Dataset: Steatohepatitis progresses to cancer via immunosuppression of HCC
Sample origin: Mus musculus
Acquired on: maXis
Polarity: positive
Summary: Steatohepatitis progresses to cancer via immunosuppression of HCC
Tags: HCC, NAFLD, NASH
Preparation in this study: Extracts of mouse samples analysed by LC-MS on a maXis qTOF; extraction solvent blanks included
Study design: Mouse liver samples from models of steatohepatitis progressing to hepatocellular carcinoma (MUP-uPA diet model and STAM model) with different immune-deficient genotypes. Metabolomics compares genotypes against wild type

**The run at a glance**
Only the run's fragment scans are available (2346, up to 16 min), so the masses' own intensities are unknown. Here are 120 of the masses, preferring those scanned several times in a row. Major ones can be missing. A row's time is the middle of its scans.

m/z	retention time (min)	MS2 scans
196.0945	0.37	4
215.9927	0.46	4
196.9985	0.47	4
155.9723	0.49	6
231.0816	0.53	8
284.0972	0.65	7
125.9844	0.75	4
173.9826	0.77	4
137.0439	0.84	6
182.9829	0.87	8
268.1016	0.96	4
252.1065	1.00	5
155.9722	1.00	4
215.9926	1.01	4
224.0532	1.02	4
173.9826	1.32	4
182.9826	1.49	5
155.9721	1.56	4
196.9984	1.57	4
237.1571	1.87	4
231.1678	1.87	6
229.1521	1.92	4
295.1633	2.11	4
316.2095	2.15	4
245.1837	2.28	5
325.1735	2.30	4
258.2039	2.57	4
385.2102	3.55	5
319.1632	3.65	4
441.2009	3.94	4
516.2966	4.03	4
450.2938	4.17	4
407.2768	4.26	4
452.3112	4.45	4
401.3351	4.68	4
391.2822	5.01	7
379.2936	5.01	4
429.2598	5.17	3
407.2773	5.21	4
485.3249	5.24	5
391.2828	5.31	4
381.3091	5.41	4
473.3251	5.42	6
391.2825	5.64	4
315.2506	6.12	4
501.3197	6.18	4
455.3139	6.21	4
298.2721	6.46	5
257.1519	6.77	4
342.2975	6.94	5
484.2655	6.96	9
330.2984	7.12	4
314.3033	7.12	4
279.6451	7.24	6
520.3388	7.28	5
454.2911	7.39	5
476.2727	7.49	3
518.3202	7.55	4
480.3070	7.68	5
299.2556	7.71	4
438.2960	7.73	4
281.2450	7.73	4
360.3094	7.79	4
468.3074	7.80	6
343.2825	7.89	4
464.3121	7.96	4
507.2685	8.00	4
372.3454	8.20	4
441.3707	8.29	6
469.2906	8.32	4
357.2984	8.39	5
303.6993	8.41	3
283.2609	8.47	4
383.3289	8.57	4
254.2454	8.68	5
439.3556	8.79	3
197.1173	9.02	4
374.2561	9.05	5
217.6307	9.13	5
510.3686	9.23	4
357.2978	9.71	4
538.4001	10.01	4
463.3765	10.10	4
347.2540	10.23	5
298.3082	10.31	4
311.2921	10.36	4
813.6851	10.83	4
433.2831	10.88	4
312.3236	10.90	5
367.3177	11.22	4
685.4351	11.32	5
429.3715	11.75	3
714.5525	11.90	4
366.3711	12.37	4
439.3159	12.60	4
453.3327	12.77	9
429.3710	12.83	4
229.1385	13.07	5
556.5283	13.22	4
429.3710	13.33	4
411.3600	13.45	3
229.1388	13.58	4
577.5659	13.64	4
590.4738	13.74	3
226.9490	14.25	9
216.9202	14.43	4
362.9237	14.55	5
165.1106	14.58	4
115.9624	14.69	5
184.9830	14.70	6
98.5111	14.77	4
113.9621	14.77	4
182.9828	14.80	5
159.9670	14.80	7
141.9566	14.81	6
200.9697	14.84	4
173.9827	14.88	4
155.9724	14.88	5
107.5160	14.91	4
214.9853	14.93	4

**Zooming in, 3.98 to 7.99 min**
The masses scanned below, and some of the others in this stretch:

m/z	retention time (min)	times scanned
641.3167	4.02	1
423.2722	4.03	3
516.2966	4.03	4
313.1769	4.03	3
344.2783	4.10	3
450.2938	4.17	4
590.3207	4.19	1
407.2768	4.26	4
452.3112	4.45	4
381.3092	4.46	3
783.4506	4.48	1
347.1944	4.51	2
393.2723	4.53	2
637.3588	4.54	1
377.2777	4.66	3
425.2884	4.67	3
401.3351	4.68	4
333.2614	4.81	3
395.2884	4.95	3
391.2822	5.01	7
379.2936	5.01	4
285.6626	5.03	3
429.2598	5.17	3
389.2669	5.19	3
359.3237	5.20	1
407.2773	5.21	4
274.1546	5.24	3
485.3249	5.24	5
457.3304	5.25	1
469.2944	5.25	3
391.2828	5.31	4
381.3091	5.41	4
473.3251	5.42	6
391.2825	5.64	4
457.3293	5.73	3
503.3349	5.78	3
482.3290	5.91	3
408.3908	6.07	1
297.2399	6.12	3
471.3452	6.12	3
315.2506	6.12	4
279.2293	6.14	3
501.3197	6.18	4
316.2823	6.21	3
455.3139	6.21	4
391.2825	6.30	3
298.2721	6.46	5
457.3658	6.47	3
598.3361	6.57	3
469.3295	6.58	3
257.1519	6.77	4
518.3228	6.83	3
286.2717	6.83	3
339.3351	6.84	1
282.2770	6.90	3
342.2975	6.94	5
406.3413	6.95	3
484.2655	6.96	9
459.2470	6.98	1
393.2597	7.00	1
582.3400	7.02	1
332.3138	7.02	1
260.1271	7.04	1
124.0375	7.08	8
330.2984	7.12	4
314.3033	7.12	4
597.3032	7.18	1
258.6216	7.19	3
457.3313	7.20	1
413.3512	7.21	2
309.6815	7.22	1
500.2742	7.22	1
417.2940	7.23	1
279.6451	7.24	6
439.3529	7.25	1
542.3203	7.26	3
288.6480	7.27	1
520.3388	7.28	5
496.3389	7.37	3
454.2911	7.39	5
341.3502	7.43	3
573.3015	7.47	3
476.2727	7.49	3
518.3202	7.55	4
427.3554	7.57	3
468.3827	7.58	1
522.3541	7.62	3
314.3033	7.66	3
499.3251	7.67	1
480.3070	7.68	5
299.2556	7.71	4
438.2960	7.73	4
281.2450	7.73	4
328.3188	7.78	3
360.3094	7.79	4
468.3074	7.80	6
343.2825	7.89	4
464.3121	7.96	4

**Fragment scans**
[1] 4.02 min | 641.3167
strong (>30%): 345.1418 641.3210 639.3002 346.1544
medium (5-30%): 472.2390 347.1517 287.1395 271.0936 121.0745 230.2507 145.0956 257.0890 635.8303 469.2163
By mass alone: 121.0745 C7H9N2+. Formula: undetermined. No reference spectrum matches.

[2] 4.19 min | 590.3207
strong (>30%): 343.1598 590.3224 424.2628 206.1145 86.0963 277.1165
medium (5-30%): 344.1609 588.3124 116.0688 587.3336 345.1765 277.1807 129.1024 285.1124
By mass alone: 116.0688 C5H10NO2+, 86.0963 C5H12N+. Formula: undetermined. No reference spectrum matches.

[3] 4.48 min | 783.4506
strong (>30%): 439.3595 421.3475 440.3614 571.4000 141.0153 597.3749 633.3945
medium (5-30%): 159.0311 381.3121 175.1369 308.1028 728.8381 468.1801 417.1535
Best ion formula, uncertain: C41H67O14+.

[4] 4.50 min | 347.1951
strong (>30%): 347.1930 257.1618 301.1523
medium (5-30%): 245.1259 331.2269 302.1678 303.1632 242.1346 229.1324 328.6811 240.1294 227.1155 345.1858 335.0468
Best ion formula, uncertain: C19H27N2O4+. (p = 0.67).
Ranked candidates for C19H26N2O4 [M+H]+:
  CCOC(=O)c1[nH]c(C)c(Cc2c(C)[nH]c(C(=O)OCC)c2C)c1C (7%)
  CCOC(=O)c1[nH]c(Cc2[nH]c(C(=O)OCC)c(C)c2C)c(C)c1C (6%)
  CCOC(=O)c1c(C)[nH]c(Cc2[nH]c(C)c(C(=O)OCC)c2C)c1C (5%)
  not listed (82%)
Peaks:
  227.1155 = C14H15N2O+
  229.1324 = C14H17N2O+
  242.1346 = C12H20NO4+
  245.1259 = C14H17N2O2+
  257.1618 = C16H21N2O+ (C3H6O3 lost)
  301.1523 = C17H21N2O3+ (C2H6O lost)

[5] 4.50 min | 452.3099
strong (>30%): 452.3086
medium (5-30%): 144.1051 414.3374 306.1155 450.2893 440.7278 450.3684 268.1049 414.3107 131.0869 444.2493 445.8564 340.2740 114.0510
Best ion formula, uncertain: C24H42N3O5+. This scan alone may not settle the call.

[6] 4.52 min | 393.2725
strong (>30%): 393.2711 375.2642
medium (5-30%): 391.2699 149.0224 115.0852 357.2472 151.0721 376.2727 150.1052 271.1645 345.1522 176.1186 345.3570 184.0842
Best ion formula, uncertain: C22H37N2O4+. This scan alone may not settle the call.

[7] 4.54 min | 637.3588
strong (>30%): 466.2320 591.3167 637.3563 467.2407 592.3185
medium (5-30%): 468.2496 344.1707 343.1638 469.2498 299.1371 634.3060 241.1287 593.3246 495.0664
Best ion formula, uncertain: C35H49N4O7+. (p = 0.69).
Peaks:
  299.1371 = C17H19N2O3+
  344.1707 = C22H22N3O+
  466.2320 = C26H32N3O5+
  467.2407 = C28H35O6+
  468.2496 = C22H36N4O7+•
  469.2498 = C28H37O6+
  637.3563 = precursor

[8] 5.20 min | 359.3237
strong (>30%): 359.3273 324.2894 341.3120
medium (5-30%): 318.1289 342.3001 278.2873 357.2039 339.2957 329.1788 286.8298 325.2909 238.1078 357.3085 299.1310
Losses from the precursor: H2O to 341.3120. Formula: undetermined. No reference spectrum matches.

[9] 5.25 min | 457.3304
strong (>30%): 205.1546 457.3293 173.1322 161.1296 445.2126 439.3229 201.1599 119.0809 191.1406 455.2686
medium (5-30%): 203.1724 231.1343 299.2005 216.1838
Ion formula C29H45O4+; adduct and structure open. This scan alone may not settle the call. Some main peaks are unassigned, so the spectrum may be mixed.

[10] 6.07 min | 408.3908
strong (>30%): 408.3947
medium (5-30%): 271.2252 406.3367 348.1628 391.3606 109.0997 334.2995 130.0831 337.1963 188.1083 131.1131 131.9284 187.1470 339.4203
Losses from the precursor: NH3 to 391.3606. By mass alone: 109.0997 C8H13+. Formula: undetermined. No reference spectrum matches.

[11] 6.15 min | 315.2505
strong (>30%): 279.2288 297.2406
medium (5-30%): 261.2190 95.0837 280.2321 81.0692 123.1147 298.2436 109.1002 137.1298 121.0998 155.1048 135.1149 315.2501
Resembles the [M+H-H2O]+ spectrum of 1beta,3alpha,7alpha-Trihydroxy-5beta-cholan-24-oic Acid (CC(CCC(=O)O)C1CCC2C3C(O)CC4CC(O)CC(O)C4(C)C3CCC12C, m/z 391.2843); the precursor differs by -C6H4. That gives C18H35O4+. The scaffold is a hypothesis.
Peaks:
  81.0692 = C6H9+
  95.0837 = C7H11+
  109.1002 = C8H13+
  121.0998 = C9H13+
  123.1147 = C9H15+
  135.1149 = C10H15+
  261.2190 = C18H29O+ (3 H2O lost)
  279.2288 = C18H31O2+ (2 H2O lost)
  297.2406 = C18H33O3+ (H2O lost)
  315.2501 = precursor

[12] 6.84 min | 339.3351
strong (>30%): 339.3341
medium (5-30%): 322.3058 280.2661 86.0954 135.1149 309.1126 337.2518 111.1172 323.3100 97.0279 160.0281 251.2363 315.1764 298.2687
Best ion formula, uncertain: C21H43N2O+.

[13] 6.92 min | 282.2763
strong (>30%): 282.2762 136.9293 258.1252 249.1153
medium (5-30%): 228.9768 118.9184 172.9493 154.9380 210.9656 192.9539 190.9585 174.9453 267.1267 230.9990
Ion formula C18H36NO+; adduct and structure open. This scan alone may not settle the call. Some main peaks are unassigned, so the spectrum may be mixed.

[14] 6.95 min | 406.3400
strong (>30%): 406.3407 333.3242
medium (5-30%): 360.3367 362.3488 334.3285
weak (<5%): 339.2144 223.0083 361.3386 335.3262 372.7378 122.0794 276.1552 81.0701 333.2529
Ion C24H44N3O2+, likely [M+H]+ of C24H43N3O2; structure open. This scan alone may not settle the call. (p = 0.71).
Peaks:
  81.0701 = C6H9+
  333.3242 = C22H41N2+ (C2H3NO2 lost)
  362.3488 = C23H44N3+ (CO2 lost)
  406.3407 = precursor

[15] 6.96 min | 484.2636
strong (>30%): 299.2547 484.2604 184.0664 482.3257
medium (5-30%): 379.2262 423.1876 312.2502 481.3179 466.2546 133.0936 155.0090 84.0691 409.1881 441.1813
Tentatively the lipid LPS 15:0 (C21H42NO9P, [M+H]+).

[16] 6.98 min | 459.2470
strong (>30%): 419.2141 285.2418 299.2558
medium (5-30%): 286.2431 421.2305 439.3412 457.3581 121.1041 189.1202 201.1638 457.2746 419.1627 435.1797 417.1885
Best ion formula, uncertain: C23H40O7P+. Possibly formed in the source.

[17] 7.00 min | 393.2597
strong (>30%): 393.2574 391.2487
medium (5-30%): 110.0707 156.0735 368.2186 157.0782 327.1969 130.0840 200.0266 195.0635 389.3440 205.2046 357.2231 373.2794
Best ion formula, uncertain: C21H38NaO5+. This scan alone may not settle the call.

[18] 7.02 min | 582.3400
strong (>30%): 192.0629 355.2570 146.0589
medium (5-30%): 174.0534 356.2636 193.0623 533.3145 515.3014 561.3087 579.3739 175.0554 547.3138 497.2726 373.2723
Ion C34H48NO7+, likely [M+H]+ of C34H47NO7; structure open. This scan alone may not settle the call. (p = 0.91).
Ranked candidates for C34H47NO7 [M+H]+:
  CC(CCC(=O)O)C1CCC2C3C(O)CC4CC(OC(=O)CC5C(=O)Nc6ccccc65)CCC4(C)C3CC(O)C12C (in silico) (15%)
  not listed (85%)
Peaks:
  146.0589 = C9H8NO+
  174.0534 = C10H8NO2+
  192.0629 = C10H10NO3+
  193.0623 = C14H9O+
  355.2570 = C24H35O2+

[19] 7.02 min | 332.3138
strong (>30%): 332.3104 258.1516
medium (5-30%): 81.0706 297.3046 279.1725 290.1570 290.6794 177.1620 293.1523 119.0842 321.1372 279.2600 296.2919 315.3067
Ion formula C19H42NO3+; adduct and structure open. This scan alone may not settle the call. Some main peaks are unassigned, so the spectrum may be mixed.

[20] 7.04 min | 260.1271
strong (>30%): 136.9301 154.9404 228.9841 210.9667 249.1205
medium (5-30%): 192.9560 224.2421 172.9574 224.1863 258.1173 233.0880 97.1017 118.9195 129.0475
Likely inorganic or metal-containing ion. This scan alone may not settle the call. (p = 0.59)

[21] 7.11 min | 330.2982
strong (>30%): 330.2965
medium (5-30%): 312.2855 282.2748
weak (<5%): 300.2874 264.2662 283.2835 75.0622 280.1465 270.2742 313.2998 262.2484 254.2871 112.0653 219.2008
Ion formula C19H40NO3+; adduct and structure open. (p = 0.96).
Peaks:
  262.2484 = C18H32N+
  264.2662 = C18H34N+
  270.2742 = C17H36NO+ (C2H4O2 lost)
  282.2748 = C18H36NO+ (CH4O2 lost)
  300.2874 = C18H38NO2+ (CH2O lost)
  312.2855 = C19H38NO2+ (H2O lost)
  330.2965 = precursor

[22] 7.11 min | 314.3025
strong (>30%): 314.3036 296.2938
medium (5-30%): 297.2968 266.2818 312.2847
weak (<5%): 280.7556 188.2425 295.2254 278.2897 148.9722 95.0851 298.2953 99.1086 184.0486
Ion C19H40NO2+, likely [M+H]+ of C19H39NO2; structure open.

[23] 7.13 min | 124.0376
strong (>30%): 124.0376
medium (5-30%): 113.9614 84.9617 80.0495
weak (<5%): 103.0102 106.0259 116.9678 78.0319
Likely inorganic or metal-containing ion. This scan alone may not settle the call. (p = 0.65)

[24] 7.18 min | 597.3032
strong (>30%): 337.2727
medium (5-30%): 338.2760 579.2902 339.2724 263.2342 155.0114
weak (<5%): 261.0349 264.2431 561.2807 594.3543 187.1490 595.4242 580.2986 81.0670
Best ion formula, uncertain: C27H50O12P+. This scan alone may not settle the call.

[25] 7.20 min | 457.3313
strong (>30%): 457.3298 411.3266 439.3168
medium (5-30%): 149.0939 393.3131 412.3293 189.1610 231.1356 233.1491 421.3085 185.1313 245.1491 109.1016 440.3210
Ion C29H45O4+, likely [M+H]+ of C29H44O4; structure open. (p = 0.81).
Ranked candidates for C29H44O4 [M+H]+:
  30-Norhederagenin, C=C1CCC2(C(=O)O)CCC3(C)C(=CCC4C5(C)CCC(O)C(C)(CO)C5CCC43C)C2C1 (11%)
  CC(C)=CCCC1=C2C(CC3(C)C2CC(O)C2C4(C)CCC(O)C(C)C4CCC23C)OC1=O (4%)
  not listed (85%)
Peaks:
  149.0939 = C10H13O+
  185.1313 = C14H17+
  189.1610 = C14H21+
  231.1356 = C15H19O2+
  245.1491 = C16H21O2+
  393.3131 = C28H41O+ (CH2O2 + H2O lost)
  421.3085 = C29H41O2+ (2 H2O lost)
  439.3168 = C29H43O3+ (H2O lost)
  457.3298 = precursor

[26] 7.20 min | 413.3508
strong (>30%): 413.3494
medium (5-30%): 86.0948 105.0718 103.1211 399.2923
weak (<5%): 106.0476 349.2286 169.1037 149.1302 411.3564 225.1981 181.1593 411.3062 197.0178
By mass alone: 106.0476 C3H8NO3+, 103.1211 C5H15N2+, 86.0948 C5H12N+. Formula: undetermined. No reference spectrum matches.

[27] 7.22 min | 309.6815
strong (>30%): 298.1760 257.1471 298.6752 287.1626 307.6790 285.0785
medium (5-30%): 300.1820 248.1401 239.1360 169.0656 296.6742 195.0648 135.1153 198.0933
Formula: undetermined. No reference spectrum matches.

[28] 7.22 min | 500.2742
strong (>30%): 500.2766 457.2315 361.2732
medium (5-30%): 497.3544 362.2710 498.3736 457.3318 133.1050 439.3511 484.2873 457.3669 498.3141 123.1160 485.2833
By mass alone: 123.1160 C9H15+. Formula: undetermined. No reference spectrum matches.

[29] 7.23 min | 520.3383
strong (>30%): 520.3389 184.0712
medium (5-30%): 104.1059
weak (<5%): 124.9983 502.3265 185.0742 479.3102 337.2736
Level 3: LPC 18:2 | C26H50NO7P | [M+H]+. Double-bond position and branching are not determined.
Peaks:
  104.1059 = C5H14NO+
  124.9983 = C2H6O4P+
  184.0712 = C5H15NO4P+
  502.3265 = C26H49NO6P+ (H2O lost)
  520.3389 = precursor

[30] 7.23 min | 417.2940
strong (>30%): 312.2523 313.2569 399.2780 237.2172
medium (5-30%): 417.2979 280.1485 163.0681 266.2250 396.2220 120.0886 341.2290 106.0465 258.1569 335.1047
Best ion formula, uncertain: C21H41N2O6+.

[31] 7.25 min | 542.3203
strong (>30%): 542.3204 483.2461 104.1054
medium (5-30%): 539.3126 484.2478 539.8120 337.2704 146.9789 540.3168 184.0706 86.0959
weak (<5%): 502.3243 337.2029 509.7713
Appears at about the same time as scan 29, and the two masses fit one molecule, C26H50NO7P, as [M+H]+ there and [M+Na]+ here. So this ion is probably C26H50NNaO7P+.
Peaks:
  86.0959 = C5H12N+
  104.1054 = C5H14NO+
  337.2704 = C21H37O3+
  483.2461 = C23H41NaO7P+ (C3H9N lost)
  542.3204 = precursor

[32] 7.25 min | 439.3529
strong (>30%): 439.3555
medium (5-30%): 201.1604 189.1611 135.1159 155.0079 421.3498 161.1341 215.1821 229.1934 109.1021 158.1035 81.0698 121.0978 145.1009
Best ion formula, uncertain: C30H47O2+.

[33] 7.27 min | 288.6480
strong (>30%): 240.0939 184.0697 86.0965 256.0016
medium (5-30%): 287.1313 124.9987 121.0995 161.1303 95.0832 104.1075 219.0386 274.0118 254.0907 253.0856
By mass alone: 86.0965 C5H12N+. Formula: undetermined. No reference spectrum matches.

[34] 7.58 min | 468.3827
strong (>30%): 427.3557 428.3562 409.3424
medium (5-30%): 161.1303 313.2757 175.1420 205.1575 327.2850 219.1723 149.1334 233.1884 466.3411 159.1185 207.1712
By mass alone: 161.1303 C12H17+. Formula: undetermined. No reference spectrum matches.

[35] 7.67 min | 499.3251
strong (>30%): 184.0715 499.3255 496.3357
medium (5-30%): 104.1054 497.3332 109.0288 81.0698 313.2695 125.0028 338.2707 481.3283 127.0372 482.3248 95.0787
By mass alone: 104.1054 C5H14NO+, 81.0698 C6H9+. Formula: undetermined. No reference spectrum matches.

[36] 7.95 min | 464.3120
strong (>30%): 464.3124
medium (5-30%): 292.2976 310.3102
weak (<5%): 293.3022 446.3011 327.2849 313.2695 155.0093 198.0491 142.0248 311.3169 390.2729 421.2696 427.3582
[M+H]+ of C23H46NO6P. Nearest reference: LPE O-18:2; the fit is partial.
Peaks:
  155.0093 = C3H8O5P+
  198.0491 = C5H13NO5P+
  292.2976 = C20H38N+
  390.2729 = C20H41NO4P+ (C3H6O2 lost)
  446.3011 = C23H45NO5P+ (H2O lost)
  464.3124 = precursor

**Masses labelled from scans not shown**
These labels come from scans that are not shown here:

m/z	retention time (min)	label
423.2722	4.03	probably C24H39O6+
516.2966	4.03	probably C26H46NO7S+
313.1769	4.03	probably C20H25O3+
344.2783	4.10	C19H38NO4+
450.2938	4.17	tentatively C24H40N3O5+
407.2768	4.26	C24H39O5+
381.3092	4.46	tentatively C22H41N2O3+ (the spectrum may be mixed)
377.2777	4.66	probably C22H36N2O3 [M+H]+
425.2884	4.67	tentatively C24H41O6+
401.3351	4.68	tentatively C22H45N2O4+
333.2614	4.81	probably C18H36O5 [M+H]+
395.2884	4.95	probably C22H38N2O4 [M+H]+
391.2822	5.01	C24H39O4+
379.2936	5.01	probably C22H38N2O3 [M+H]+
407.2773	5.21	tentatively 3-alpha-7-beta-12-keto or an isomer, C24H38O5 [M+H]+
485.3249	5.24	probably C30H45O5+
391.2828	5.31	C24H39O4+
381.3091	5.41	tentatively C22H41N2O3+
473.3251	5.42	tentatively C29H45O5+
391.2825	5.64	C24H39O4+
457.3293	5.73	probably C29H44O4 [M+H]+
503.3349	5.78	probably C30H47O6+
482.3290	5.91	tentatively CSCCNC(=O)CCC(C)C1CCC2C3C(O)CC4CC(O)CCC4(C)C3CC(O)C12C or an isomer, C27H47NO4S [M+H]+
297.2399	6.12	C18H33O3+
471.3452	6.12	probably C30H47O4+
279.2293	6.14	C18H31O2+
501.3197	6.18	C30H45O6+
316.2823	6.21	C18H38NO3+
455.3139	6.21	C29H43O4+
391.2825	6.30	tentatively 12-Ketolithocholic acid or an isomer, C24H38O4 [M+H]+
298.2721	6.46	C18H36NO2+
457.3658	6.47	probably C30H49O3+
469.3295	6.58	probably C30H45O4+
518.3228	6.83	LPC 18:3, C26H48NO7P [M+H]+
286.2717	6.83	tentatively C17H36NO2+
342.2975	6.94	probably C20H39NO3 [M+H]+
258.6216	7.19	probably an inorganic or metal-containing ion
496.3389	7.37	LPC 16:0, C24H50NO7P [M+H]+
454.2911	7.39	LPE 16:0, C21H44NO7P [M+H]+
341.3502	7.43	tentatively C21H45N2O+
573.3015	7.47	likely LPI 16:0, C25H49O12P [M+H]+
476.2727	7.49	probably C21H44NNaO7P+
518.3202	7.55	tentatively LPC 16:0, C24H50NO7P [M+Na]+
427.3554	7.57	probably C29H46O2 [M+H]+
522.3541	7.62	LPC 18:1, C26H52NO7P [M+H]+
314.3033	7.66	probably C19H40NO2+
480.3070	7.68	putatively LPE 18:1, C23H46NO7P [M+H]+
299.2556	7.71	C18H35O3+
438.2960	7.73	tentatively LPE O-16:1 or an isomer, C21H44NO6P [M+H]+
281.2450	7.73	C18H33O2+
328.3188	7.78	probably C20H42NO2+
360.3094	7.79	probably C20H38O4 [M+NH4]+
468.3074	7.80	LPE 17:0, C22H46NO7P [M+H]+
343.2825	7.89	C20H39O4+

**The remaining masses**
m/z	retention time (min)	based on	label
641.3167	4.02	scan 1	no label
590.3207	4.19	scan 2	no label
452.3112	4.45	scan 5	tentatively C24H42N3O5+
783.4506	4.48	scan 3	tentatively C41H67O14+
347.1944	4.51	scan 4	tentatively C19H27N2O4+
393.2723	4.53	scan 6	tentatively C22H37N2O4+
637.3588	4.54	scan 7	tentatively C35H49N4O7+
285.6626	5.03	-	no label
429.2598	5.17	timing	probably [M+Na]+ of the molecule that gives 407.2773 (tentatively 3-alpha-7-beta-12-keto or an isomer)
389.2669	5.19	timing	probably [M+H-H2O]+ of the molecule that gives 407.2773 (tentatively 3-alpha-7-beta-12-keto or an isomer)
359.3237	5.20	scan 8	no label
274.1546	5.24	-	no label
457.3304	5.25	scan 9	probably C29H45O4+ (the spectrum may be mixed)
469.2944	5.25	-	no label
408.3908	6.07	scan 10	no label
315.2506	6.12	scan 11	C18H35O4+
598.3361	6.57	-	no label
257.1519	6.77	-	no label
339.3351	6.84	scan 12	tentatively C21H43N2O+
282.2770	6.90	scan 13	probably C18H36NO+ (the spectrum may be mixed)
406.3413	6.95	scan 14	probably C24H43N3O2 [M+H]+
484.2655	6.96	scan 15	tentatively LPS 15:0, C21H42NO9P [M+H]+
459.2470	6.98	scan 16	tentatively C23H40O7P+
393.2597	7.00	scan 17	tentatively C21H38NaO5+
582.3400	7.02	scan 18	probably C34H47NO7 [M+H]+
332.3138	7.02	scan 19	probably C19H42NO3+ (the spectrum may be mixed)
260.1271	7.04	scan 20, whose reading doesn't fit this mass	no label
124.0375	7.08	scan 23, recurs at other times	probably an inorganic or metal-containing ion (perhaps background, or a peak's tail)
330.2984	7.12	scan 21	C19H40NO3+
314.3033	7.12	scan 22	probably C19H39NO2 [M+H]+
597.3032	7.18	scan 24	tentatively C27H50O12P+
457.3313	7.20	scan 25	probably C29H44O4 [M+H]+
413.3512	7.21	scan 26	no label
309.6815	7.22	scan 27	no label
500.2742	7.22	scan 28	no label
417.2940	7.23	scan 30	tentatively C21H41N2O6+
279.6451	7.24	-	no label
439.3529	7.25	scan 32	tentatively C30H47O2+
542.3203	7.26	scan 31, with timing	probably [M+Na]+ of the molecule that gives 520.3388 (LPC 18:2)
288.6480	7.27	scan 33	no label
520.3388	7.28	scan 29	LPC 18:2, C26H50NO7P [M+H]+
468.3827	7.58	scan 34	no label
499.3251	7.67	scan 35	no label
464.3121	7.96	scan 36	tentatively LPE O-18:2 or an isomer, C23H46NO6P [M+H]+

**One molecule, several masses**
- At 5.21 min, 3 masses probably come from one molecule, tentatively 3-alpha-7-beta-12-keto or an isomer (C24H38O5): 407.2773 [M+H]+, 429.2598 [M+Na]+ and 389.2669 [M+H-H2O]+.
- At 7.28 min, 2 masses probably come from one molecule, LPC 18:2 (C26H50NO7P): 520.3388 [M+H]+ and 542.3203 [M+Na]+.